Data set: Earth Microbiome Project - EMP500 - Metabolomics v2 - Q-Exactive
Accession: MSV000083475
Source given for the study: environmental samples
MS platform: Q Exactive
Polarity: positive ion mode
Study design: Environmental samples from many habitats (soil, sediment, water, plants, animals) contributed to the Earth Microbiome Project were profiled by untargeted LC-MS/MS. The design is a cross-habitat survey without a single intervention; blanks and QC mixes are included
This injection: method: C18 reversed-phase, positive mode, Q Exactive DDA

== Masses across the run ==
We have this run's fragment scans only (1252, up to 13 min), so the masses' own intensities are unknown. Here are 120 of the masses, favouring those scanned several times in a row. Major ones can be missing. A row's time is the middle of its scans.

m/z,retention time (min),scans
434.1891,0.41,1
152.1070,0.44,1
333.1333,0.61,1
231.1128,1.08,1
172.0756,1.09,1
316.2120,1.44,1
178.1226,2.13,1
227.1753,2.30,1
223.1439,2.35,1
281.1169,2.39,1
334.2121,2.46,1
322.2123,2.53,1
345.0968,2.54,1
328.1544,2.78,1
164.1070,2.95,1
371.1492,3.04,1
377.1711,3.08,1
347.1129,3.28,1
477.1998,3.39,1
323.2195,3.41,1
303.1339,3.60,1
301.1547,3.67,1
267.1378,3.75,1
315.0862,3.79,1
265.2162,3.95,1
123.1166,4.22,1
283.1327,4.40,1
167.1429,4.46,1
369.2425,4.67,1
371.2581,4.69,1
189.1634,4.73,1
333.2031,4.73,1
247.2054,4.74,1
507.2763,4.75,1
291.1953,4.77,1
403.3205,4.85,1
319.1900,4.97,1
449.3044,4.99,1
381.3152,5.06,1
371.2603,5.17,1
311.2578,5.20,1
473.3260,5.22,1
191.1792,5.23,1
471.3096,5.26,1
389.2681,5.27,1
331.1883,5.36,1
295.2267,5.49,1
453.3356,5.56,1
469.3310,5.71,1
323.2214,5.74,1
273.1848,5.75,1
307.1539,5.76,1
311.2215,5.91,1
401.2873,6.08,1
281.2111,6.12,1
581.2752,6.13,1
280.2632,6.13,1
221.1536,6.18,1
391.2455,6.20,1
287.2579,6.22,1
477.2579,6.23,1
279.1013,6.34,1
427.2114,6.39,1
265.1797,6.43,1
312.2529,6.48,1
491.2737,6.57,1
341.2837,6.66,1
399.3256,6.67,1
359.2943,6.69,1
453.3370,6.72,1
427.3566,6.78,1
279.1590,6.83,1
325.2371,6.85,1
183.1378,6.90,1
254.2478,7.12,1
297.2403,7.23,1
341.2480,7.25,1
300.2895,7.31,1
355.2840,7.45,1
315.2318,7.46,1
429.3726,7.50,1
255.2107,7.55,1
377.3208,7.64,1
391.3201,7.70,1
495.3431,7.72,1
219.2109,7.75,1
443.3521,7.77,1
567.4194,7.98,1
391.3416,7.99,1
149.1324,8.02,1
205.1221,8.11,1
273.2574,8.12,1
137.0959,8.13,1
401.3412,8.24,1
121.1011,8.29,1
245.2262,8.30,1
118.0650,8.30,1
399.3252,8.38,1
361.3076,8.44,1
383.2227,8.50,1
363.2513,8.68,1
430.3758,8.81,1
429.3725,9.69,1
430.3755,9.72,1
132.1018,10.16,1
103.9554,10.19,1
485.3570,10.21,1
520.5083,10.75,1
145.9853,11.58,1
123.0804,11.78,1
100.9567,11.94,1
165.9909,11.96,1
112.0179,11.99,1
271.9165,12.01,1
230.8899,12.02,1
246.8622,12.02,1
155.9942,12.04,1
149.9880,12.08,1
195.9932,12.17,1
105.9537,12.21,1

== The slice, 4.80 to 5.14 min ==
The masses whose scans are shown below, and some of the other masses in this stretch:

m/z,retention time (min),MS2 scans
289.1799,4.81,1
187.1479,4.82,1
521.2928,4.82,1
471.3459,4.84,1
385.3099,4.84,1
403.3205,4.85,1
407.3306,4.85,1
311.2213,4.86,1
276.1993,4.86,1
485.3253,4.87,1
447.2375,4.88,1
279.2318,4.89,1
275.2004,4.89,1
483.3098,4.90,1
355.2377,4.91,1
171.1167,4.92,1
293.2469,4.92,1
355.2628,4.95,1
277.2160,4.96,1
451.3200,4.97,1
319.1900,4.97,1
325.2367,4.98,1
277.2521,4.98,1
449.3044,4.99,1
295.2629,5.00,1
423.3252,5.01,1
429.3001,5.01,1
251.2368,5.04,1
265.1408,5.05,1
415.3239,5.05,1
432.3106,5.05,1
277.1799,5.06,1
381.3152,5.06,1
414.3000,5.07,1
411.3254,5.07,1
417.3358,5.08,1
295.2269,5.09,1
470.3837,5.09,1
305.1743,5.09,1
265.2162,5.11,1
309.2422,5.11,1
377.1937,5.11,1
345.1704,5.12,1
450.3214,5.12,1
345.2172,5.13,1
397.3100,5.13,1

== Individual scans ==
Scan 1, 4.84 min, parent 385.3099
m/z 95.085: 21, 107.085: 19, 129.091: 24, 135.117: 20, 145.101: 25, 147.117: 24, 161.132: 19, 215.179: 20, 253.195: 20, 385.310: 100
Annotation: The ion is C26H41O2+.
Peak formulas, by exact mass: m/z 95.085 C7H11+ | m/z 107.085 C8H11+ | m/z 129.091 C7H13O2+ | m/z 161.132 C12H17+ | m/z 215.179 C16H23+ | m/z 253.195 C19H25+ | m/z 385.310 C26H41O2+ (precursor)

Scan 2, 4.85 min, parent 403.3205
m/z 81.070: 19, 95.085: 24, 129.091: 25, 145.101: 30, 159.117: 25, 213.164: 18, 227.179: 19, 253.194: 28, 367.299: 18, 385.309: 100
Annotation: The ion is C26H43O3+.
Peak formulas, by exact mass: m/z 81.070 C6H9+ | m/z 95.085 C7H11+ | m/z 129.091 C7H13O2+ | m/z 159.117 C12H15+ | m/z 213.164 C16H21+ | m/z 227.179 C17H23+ | m/z 367.299 C26H39O+ | m/z 385.309 C26H41O2+

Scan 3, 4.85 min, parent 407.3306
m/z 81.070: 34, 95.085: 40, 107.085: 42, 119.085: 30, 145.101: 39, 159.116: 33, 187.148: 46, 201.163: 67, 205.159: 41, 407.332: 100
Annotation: The ion is C29H43O+.
Peak formulas, by exact mass: m/z 81.070 C6H9+ | m/z 95.085 C7H11+ | m/z 107.085 C8H11+ | m/z 119.085 C9H11+ | m/z 159.116 C12H15+ | m/z 187.148 C14H19+ | m/z 201.163 C15H21+ | m/z 205.159 C14H21O+ | m/z 407.332 C29H43O+ (precursor)

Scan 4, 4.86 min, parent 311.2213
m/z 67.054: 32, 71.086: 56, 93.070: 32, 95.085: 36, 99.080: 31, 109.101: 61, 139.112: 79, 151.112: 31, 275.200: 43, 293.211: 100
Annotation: The ion is C18H31O4+.
Peak formulas, by exact mass: m/z 67.054 C5H7+ | m/z 71.086 C5H11+ | m/z 93.070 C7H9+ | m/z 95.085 C7H11+ | m/z 99.080 C6H11O+ | m/z 109.101 C8H13+ | m/z 139.112 C9H15O+ | m/z 151.112 C10H15O+ | m/z 275.200 C18H27O2+ | m/z 293.211 C18H29O3+

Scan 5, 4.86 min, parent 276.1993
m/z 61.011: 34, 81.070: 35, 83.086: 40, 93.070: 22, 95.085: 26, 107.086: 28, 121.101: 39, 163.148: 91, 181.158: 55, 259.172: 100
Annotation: Mass differences fit NH3 to 259.172. Tentative formulas, best first: C14H30NO2S+ 0.87. Top candidate: [M+H]+ of C14H29NO2S. If C14H30NO2S+: fragments: 259.172 C14H27O2S+, 181.158 C12H21O+, 163.148 C12H19+, 107.086 C8H11+, 95.085 C7H11+, 93.070 C7H9+, 83.086 C6H11+, 81.070 C6H9+, 61.011 C2H5S+. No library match.

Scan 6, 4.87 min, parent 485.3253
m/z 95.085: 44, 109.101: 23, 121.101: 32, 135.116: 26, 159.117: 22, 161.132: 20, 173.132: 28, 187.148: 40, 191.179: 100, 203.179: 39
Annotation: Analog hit: Asiatic Acid | CC1CCC2(C(=O)O)CCC3(C)C(=CCC4C5(C)CC(O)C(O)C(C)(CO)C5CCC43C)C2C1C | [M+H-H2O]+ | delta +13.9793 | +O -H2. That gives C30H45O5+. The formula is firmer than the structure.
Peak formulas, by exact mass: m/z 95.085 C7H11+ | m/z 109.101 C8H13+ | m/z 159.117 C12H15+ | m/z 161.132 C12H17+ | m/z 173.132 C13H17+ | m/z 187.148 C14H19+ | m/z 191.179 C14H23+ | m/z 203.179 C15H23+

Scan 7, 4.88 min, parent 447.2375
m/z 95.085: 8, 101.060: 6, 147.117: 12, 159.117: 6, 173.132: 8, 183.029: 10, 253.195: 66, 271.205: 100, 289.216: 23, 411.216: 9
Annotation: C25H35O7+ fits the precursor's mass; [M+H]+ of C25H34O7. Structure not assigned.
Peak formulas, by exact mass: m/z 95.085 C7H11+ | m/z 101.060 C5H9O2+ | m/z 159.117 C12H15+ | m/z 173.132 C13H17+ | m/z 183.029 C8H7O5+ | m/z 253.195 C19H25+ | m/z 271.205 C19H27O+ | m/z 289.216 C19H29O2+ | m/z 411.216 C25H31O5+

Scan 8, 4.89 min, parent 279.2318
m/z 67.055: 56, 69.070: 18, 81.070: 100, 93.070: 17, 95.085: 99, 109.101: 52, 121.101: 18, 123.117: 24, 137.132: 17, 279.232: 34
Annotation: The ion is C18H31O2+.
Peak formulas, by exact mass: m/z 67.055 C5H7+ | m/z 69.070 C5H9+ | m/z 81.070 C6H9+ | m/z 93.070 C7H9+ | m/z 95.085 C7H11+ | m/z 109.101 C8H13+ | m/z 123.117 C9H15+ | m/z 137.132 C10H17+ | m/z 279.232 C18H31O2+ (precursor)

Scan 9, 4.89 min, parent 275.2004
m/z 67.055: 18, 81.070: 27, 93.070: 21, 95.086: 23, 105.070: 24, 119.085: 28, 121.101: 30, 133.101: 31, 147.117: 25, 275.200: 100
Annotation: The ion is C18H27O2+.
Peak formulas, by exact mass: m/z 67.055 C5H7+ | m/z 81.070 C6H9+ | m/z 93.070 C7H9+ | m/z 95.086 C7H11+ | m/z 105.070 C8H9+ | m/z 119.085 C9H11+ | m/z 275.200 C18H27O2+ (precursor)

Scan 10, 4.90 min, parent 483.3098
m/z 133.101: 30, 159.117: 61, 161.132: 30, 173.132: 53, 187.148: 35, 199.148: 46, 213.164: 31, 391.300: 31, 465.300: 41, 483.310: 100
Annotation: The ion is C30H43O5+. A better scan would help confirm this.
Peak formulas, by exact mass: m/z 159.117 C12H15+ | m/z 161.132 C12H17+ | m/z 173.132 C13H17+ | m/z 187.148 C14H19+ | m/z 199.148 C15H19+ | m/z 213.164 C16H21+ | m/z 391.300 C28H39O+ | m/z 465.300 C30H41O4+ | m/z 483.310 C30H43O5+ (precursor)

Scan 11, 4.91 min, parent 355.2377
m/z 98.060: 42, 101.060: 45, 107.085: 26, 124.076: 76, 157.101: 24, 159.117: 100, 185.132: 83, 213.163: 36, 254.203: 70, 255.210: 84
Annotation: Ion formula probably C22H31N2O2+. A better scan would help confirm this.
Peak formulas, by exact mass: m/z 98.060 C5H8NO+ | m/z 101.060 C5H9O2+ | m/z 107.085 C8H11+ | m/z 124.076 C7H10NO+ | m/z 157.101 C12H13+ | m/z 159.117 C12H15+ | m/z 185.132 C14H17+ | m/z 213.163 C16H21+ | m/z 254.203 C19H26+• | m/z 255.210 C19H27+

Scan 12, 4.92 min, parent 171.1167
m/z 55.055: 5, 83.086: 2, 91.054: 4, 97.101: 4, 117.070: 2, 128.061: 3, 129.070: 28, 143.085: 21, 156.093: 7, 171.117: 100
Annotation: The ion is C13H15+.
Peak formulas, by exact mass: m/z 55.055 C4H7+ | m/z 83.086 C6H11+ | m/z 91.054 C7H7+ | m/z 117.070 C9H9+ | m/z 128.061 C10H8+• | m/z 129.070 C10H9+ | m/z 143.085 C11H11+ | m/z 156.093 C12H12+• | m/z 171.117 C13H15+ (precursor)

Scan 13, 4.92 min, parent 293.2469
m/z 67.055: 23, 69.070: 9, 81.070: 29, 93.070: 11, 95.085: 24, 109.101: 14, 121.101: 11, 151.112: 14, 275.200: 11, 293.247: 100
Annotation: A weak lead: FA 18:3 methyl ester, C19H32O2, [M+H]+.
Peak formulas, by exact mass: m/z 67.055 C5H7+ | m/z 69.070 C5H9+ | m/z 81.070 C6H9+ | m/z 93.070 C7H9+ | m/z 95.085 C7H11+ | m/z 109.101 C8H13+ | m/z 151.112 C10H15O+ | m/z 293.247 C19H33O2+ (precursor)

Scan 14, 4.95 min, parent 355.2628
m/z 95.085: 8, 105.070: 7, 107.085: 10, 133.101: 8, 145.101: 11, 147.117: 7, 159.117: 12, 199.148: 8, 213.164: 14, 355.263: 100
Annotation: The ion is C24H35O2+. Likely class: Steroids and steroid derivatives.
Peak formulas, by exact mass: m/z 95.085 C7H11+ | m/z 105.070 C8H9+ | m/z 107.085 C8H11+ | m/z 159.117 C12H15+ | m/z 199.148 C15H19+ | m/z 213.164 C16H21+ | m/z 355.263 C24H35O2+ (precursor)

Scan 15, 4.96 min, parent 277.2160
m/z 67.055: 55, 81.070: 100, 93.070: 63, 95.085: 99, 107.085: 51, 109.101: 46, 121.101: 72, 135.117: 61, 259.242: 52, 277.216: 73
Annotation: The ion is C18H29O2+.
Peak formulas, by exact mass: m/z 67.055 C5H7+ | m/z 81.070 C6H9+ | m/z 93.070 C7H9+ | m/z 95.085 C7H11+ | m/z 107.085 C8H11+ | m/z 109.101 C8H13+ | m/z 277.216 C18H29O2+ (precursor)

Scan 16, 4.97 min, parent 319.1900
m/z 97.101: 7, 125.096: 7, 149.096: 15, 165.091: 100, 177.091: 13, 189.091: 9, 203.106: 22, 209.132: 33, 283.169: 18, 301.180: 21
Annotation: The ion is C19H27O4+.
Peak formulas, by exact mass: m/z 97.101 C7H13+ | m/z 125.096 C8H13O+ | m/z 149.096 C10H13O+ | m/z 165.091 C10H13O2+ | m/z 177.091 C11H13O2+ | m/z 189.091 C12H13O2+ | m/z 203.106 C13H15O2+ | m/z 209.132 C16H17+ | m/z 283.169 C19H23O2+ | m/z 301.180 C19H25O3+

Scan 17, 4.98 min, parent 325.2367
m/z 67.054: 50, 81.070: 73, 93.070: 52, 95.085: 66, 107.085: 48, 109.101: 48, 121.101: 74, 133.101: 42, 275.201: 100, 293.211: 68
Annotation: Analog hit: FA 18:2;O3 | [M+H-H2O]+ | delta +14.0157 | +CH2. That gives C19H33O4+. The formula is firmer than the structure.
Peak formulas, by exact mass: m/z 67.054 C5H7+ | m/z 81.070 C6H9+ | m/z 93.070 C7H9+ | m/z 95.085 C7H11+ | m/z 107.085 C8H11+ | m/z 109.101 C8H13+ | m/z 275.201 C18H27O2+ | m/z 293.211 C18H29O3+

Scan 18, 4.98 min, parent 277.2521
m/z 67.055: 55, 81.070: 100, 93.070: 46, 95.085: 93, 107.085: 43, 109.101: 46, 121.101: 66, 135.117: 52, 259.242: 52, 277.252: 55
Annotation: The ion is C19H33O+.
Peak formulas, by exact mass: m/z 67.055 C5H7+ | m/z 81.070 C6H9+ | m/z 93.070 C7H9+ | m/z 95.085 C7H11+ | m/z 107.085 C8H11+ | m/z 109.101 C8H13+ | m/z 259.242 C19H31+ | m/z 277.252 C19H33O+ (precursor)

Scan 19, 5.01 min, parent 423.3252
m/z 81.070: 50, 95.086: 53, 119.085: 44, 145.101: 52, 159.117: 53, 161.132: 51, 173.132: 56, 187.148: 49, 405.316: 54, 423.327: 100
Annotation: The ion is C29H43O2+.
Peak formulas, by exact mass: m/z 81.070 C6H9+ | m/z 95.086 C7H11+ | m/z 119.085 C9H11+ | m/z 159.117 C12H15+ | m/z 161.132 C12H17+ | m/z 173.132 C13H17+ | m/z 187.148 C14H19+ | m/z 405.316 C29H41O+ | m/z 423.327 C29H43O2+ (precursor)

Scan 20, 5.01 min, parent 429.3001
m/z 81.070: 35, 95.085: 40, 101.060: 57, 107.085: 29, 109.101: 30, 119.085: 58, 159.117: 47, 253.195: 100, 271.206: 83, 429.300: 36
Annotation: The ion is C27H41O4+.
Peak formulas, by exact mass: m/z 81.070 C6H9+ | m/z 95.085 C7H11+ | m/z 101.060 C5H9O2+ | m/z 107.085 C8H11+ | m/z 109.101 C8H13+ | m/z 119.085 C9H11+ | m/z 159.117 C12H15+ | m/z 253.195 C19H25+ | m/z 271.206 C19H27O+ | m/z 429.300 C27H41O4+ (precursor)

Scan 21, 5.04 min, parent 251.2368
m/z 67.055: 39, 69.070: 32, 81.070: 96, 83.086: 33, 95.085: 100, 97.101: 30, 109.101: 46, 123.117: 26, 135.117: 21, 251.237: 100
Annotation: The ion is C17H31O+.
Peak formulas, by exact mass: m/z 67.055 C5H7+ | m/z 69.070 C5H9+ | m/z 81.070 C6H9+ | m/z 83.086 C6H11+ | m/z 95.085 C7H11+ | m/z 97.101 C7H13+ | m/z 109.101 C8H13+ | m/z 123.117 C9H15+ | m/z 251.237 C17H31O+ (precursor)

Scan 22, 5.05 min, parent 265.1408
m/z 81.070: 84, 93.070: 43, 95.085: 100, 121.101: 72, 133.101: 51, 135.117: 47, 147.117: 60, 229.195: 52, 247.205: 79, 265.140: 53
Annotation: Ion formula probably C13H22NaO4+.
Peak formulas, by exact mass: m/z 81.070 C6H9+ | m/z 93.070 C7H9+ | m/z 95.085 C7H11+ | m/z 265.140 C13H22NaO4+ (precursor)

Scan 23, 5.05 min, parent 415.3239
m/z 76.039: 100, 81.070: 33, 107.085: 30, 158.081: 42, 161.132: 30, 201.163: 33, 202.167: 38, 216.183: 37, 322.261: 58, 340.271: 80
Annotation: Low-mass fragments fit 161.132 C12H17+, 158.081 C7H12NO3+, 107.085 C8H11+, 81.070 C6H9+, 76.039 C2H6NO2+. Formula: undetermined. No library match.

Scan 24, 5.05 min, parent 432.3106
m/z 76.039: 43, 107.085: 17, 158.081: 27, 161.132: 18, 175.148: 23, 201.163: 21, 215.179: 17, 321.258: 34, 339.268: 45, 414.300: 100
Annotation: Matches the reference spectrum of Glycoursodeoxycholic acid. Formula C26H43NO5, ion [M+H-H2O]+, structure CC(CCC(=O)NCC(=O)O)C1CCC2C3C(O)CC4CC(O)CCC4(C)C3CCC12C.
Peak formulas, by exact mass: m/z 76.039 C2H6NO2+ | m/z 107.085 C8H11+ | m/z 158.081 C7H12NO3+ | m/z 161.132 C12H17+ | m/z 175.148 C13H19+ | m/z 201.163 C15H21+ | m/z 215.179 C16H23+ | m/z 321.258 C24H33+ | m/z 339.268 C24H35O+ | m/z 414.300 C26H40NO3+

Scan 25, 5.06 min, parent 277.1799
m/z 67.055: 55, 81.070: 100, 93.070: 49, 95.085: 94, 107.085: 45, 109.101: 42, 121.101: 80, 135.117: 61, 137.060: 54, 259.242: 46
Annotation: The ion is C17H25O3+. A better scan would help confirm this.
Peak formulas, by exact mass: m/z 67.055 C5H7+ | m/z 81.070 C6H9+ | m/z 93.070 C7H9+ | m/z 95.085 C7H11+ | m/z 107.085 C8H11+ | m/z 109.101 C8H13+ | m/z 137.060 C8H9O2+
Candidates for C17H24O3 [M+H]+, with the chance of each: shogaol, CCCCCC=CC(=O)CCc1ccc(O)c(OC)c1: 0.28 | something else: 0.72

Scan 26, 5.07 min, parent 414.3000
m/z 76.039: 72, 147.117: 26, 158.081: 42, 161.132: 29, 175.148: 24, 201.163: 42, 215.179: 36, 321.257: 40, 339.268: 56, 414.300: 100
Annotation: Elutes with scan 24, and the two masses fit one molecule, C26H43NO5, as [M+H-H2O]+ there and [M+H-2H2O]+ here. That would make the ion C26H40NO3+.
Peak formulas, by exact mass: m/z 76.039 C2H6NO2+ | m/z 158.081 C7H12NO3+ | m/z 161.132 C12H17+ | m/z 175.148 C13H19+ | m/z 201.163 C15H21+ | m/z 215.179 C16H23+ | m/z 321.257 C24H33+ | m/z 339.268 C24H35O+ | m/z 414.300 C26H40NO3+ (precursor)

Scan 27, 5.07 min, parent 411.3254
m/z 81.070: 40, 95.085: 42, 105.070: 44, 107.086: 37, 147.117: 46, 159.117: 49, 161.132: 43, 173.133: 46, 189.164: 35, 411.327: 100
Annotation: The ion is C28H43O2+.
Peak formulas, by exact mass: m/z 81.070 C6H9+ | m/z 95.085 C7H11+ | m/z 105.070 C8H9+ | m/z 107.086 C8H11+ | m/z 159.117 C12H15+ | m/z 161.132 C12H17+ | m/z 173.133 C13H17+ | m/z 189.164 C14H21+ | m/z 411.327 C28H43O2+ (precursor)

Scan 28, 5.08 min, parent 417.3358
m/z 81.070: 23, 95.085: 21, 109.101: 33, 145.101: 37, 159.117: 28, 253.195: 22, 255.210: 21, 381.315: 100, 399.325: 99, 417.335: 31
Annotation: The ion is C27H45O3+.
Peak formulas, by exact mass: m/z 81.070 C6H9+ | m/z 95.085 C7H11+ | m/z 109.101 C8H13+ | m/z 159.117 C12H15+ | m/z 255.210 C19H27+ | m/z 381.315 C27H41O+ | m/z 399.325 C27H43O2+ | m/z 417.335 C27H45O3+ (precursor)

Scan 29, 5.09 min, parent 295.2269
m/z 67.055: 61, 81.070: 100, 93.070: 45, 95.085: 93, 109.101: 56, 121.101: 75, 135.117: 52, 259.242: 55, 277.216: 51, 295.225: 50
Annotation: The ion is C18H31O3+.
Peak formulas, by exact mass: m/z 67.055 C5H7+ | m/z 81.070 C6H9+ | m/z 93.070 C7H9+ | m/z 95.085 C7H11+ | m/z 109.101 C8H13+ | m/z 277.216 C18H29O2+ | m/z 295.225 C18H31O3+ (precursor)

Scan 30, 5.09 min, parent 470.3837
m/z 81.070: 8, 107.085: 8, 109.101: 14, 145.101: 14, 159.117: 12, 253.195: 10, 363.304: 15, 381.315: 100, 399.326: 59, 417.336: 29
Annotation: The ion is C27H52NO5+. Likely class: Steroids and steroid derivatives.
Peak formulas, by exact mass: m/z 81.070 C6H9+ | m/z 107.085 C8H11+ | m/z 109.101 C8H13+ | m/z 159.117 C12H15+ | m/z 253.195 C19H25+ | m/z 381.315 C27H41O+ | m/z 399.326 C27H43O2+ | m/z 417.336 C27H45O3+

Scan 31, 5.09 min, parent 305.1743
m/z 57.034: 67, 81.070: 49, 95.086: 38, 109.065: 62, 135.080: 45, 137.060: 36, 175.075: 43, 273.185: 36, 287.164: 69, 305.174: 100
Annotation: The ion is C18H25O4+.
Peak formulas, by exact mass: m/z 57.034 C3H5O+ | m/z 81.070 C6H9+ | m/z 95.086 C7H11+ | m/z 109.065 C7H9O+ | m/z 135.080 C9H11O+ | m/z 137.060 C8H9O2+ | m/z 175.075 C11H11O2+ | m/z 287.164 C18H23O3+ | m/z 305.174 C18H25O4+ (precursor)

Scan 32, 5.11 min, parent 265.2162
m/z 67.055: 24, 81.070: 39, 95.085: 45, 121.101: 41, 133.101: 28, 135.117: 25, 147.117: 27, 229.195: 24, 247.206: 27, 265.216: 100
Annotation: The ion is C17H29O2+. Likely class: Fatty Acyls.
Peak formulas, by exact mass: m/z 67.055 C5H7+ | m/z 81.070 C6H9+ | m/z 95.085 C7H11+ | m/z 229.195 C17H25+ | m/z 247.206 C17H27O+ | m/z 265.216 C17H29O2+ (precursor)

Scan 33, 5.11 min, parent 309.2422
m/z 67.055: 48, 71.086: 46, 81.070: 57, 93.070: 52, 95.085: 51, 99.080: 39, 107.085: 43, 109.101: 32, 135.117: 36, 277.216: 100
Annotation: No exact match. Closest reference: FA 18:3;O ([M+H]+ 295.2268), shifted by +14.0157 (+CH2). Formula C19H32O3, [M+H]+. Likely change: one more CH2 (methylated form or homolog). The formula is firmer than the structure.
Peak formulas, by exact mass: m/z 67.055 C5H7+ | m/z 71.086 C5H11+ | m/z 81.070 C6H9+ | m/z 93.070 C7H9+ | m/z 95.085 C7H11+ | m/z 99.080 C6H11O+ | m/z 107.085 C8H11+ | m/z 109.101 C8H13+ | m/z 277.216 C18H29O2+

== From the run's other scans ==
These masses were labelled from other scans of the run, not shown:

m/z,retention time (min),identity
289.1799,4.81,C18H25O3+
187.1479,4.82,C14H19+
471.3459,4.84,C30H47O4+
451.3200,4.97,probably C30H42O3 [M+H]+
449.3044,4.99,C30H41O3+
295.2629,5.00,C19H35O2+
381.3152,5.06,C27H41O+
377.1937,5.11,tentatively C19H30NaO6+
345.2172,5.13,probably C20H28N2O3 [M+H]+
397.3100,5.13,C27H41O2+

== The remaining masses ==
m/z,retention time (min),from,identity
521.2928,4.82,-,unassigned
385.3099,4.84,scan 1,C26H41O2+
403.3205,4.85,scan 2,C26H43O3+
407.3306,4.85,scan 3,C29H43O+
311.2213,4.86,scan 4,C18H31O4+
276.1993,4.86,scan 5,unassigned
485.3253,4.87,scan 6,C30H45O5+
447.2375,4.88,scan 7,probably C25H34O7 [M+H]+
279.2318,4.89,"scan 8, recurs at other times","C18H31O2+ (perhaps background, or a peak's tail)"
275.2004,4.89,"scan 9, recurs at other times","C18H27O2+ (perhaps background, or a peak's tail)"
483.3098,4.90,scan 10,probably C30H43O5+
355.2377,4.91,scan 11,tentatively C22H31N2O2+
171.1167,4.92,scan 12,C13H15+
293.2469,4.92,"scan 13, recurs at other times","tentatively FA 18:3 methyl ester, C19H32O2 [M+H]+ (perhaps background, or a peak's tail)"
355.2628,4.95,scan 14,C24H35O2+
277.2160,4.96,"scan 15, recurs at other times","C18H29O2+ (perhaps background, or a peak's tail)"
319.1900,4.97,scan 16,C19H27O4+
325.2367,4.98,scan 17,C19H33O4+
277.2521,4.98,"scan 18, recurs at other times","C19H33O+ (perhaps background, or a peak's tail)"
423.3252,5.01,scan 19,C29H43O2+
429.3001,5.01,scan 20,C27H41O4+
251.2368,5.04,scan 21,C17H31O+
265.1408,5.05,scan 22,tentatively C13H22NaO4+
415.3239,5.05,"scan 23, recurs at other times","unassigned (perhaps background, or a peak's tail)"
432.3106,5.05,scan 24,"putatively Glycoursodeoxycholic acid, C26H43NO5 [M+H-H2O]+"
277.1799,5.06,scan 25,probably C17H25O3+
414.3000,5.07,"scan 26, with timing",probably [M+H-2H2O]+ of the molecule that gives 432.3106 (putatively Glycoursodeoxycholic acid)
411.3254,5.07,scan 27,C28H43O2+
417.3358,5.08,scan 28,C27H45O3+
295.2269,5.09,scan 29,C18H31O3+
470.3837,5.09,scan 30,C27H52NO5+
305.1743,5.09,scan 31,C18H25O4+
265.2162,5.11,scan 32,C17H29O2+
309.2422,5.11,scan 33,probably C19H32O3 [M+H]+
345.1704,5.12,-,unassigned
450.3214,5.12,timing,probably [M+H]+ of the molecule that gives 432.3106 (putatively Glycoursodeoxycholic acid)

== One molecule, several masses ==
- At 5.05 min, 3 masses probably come from one molecule, putatively Glycoursodeoxycholic acid (C26H43NO5): 432.3106 [M+H-H2O]+, 450.3214 [M+H]+ and 414.3000 [M+H-2H2O]+.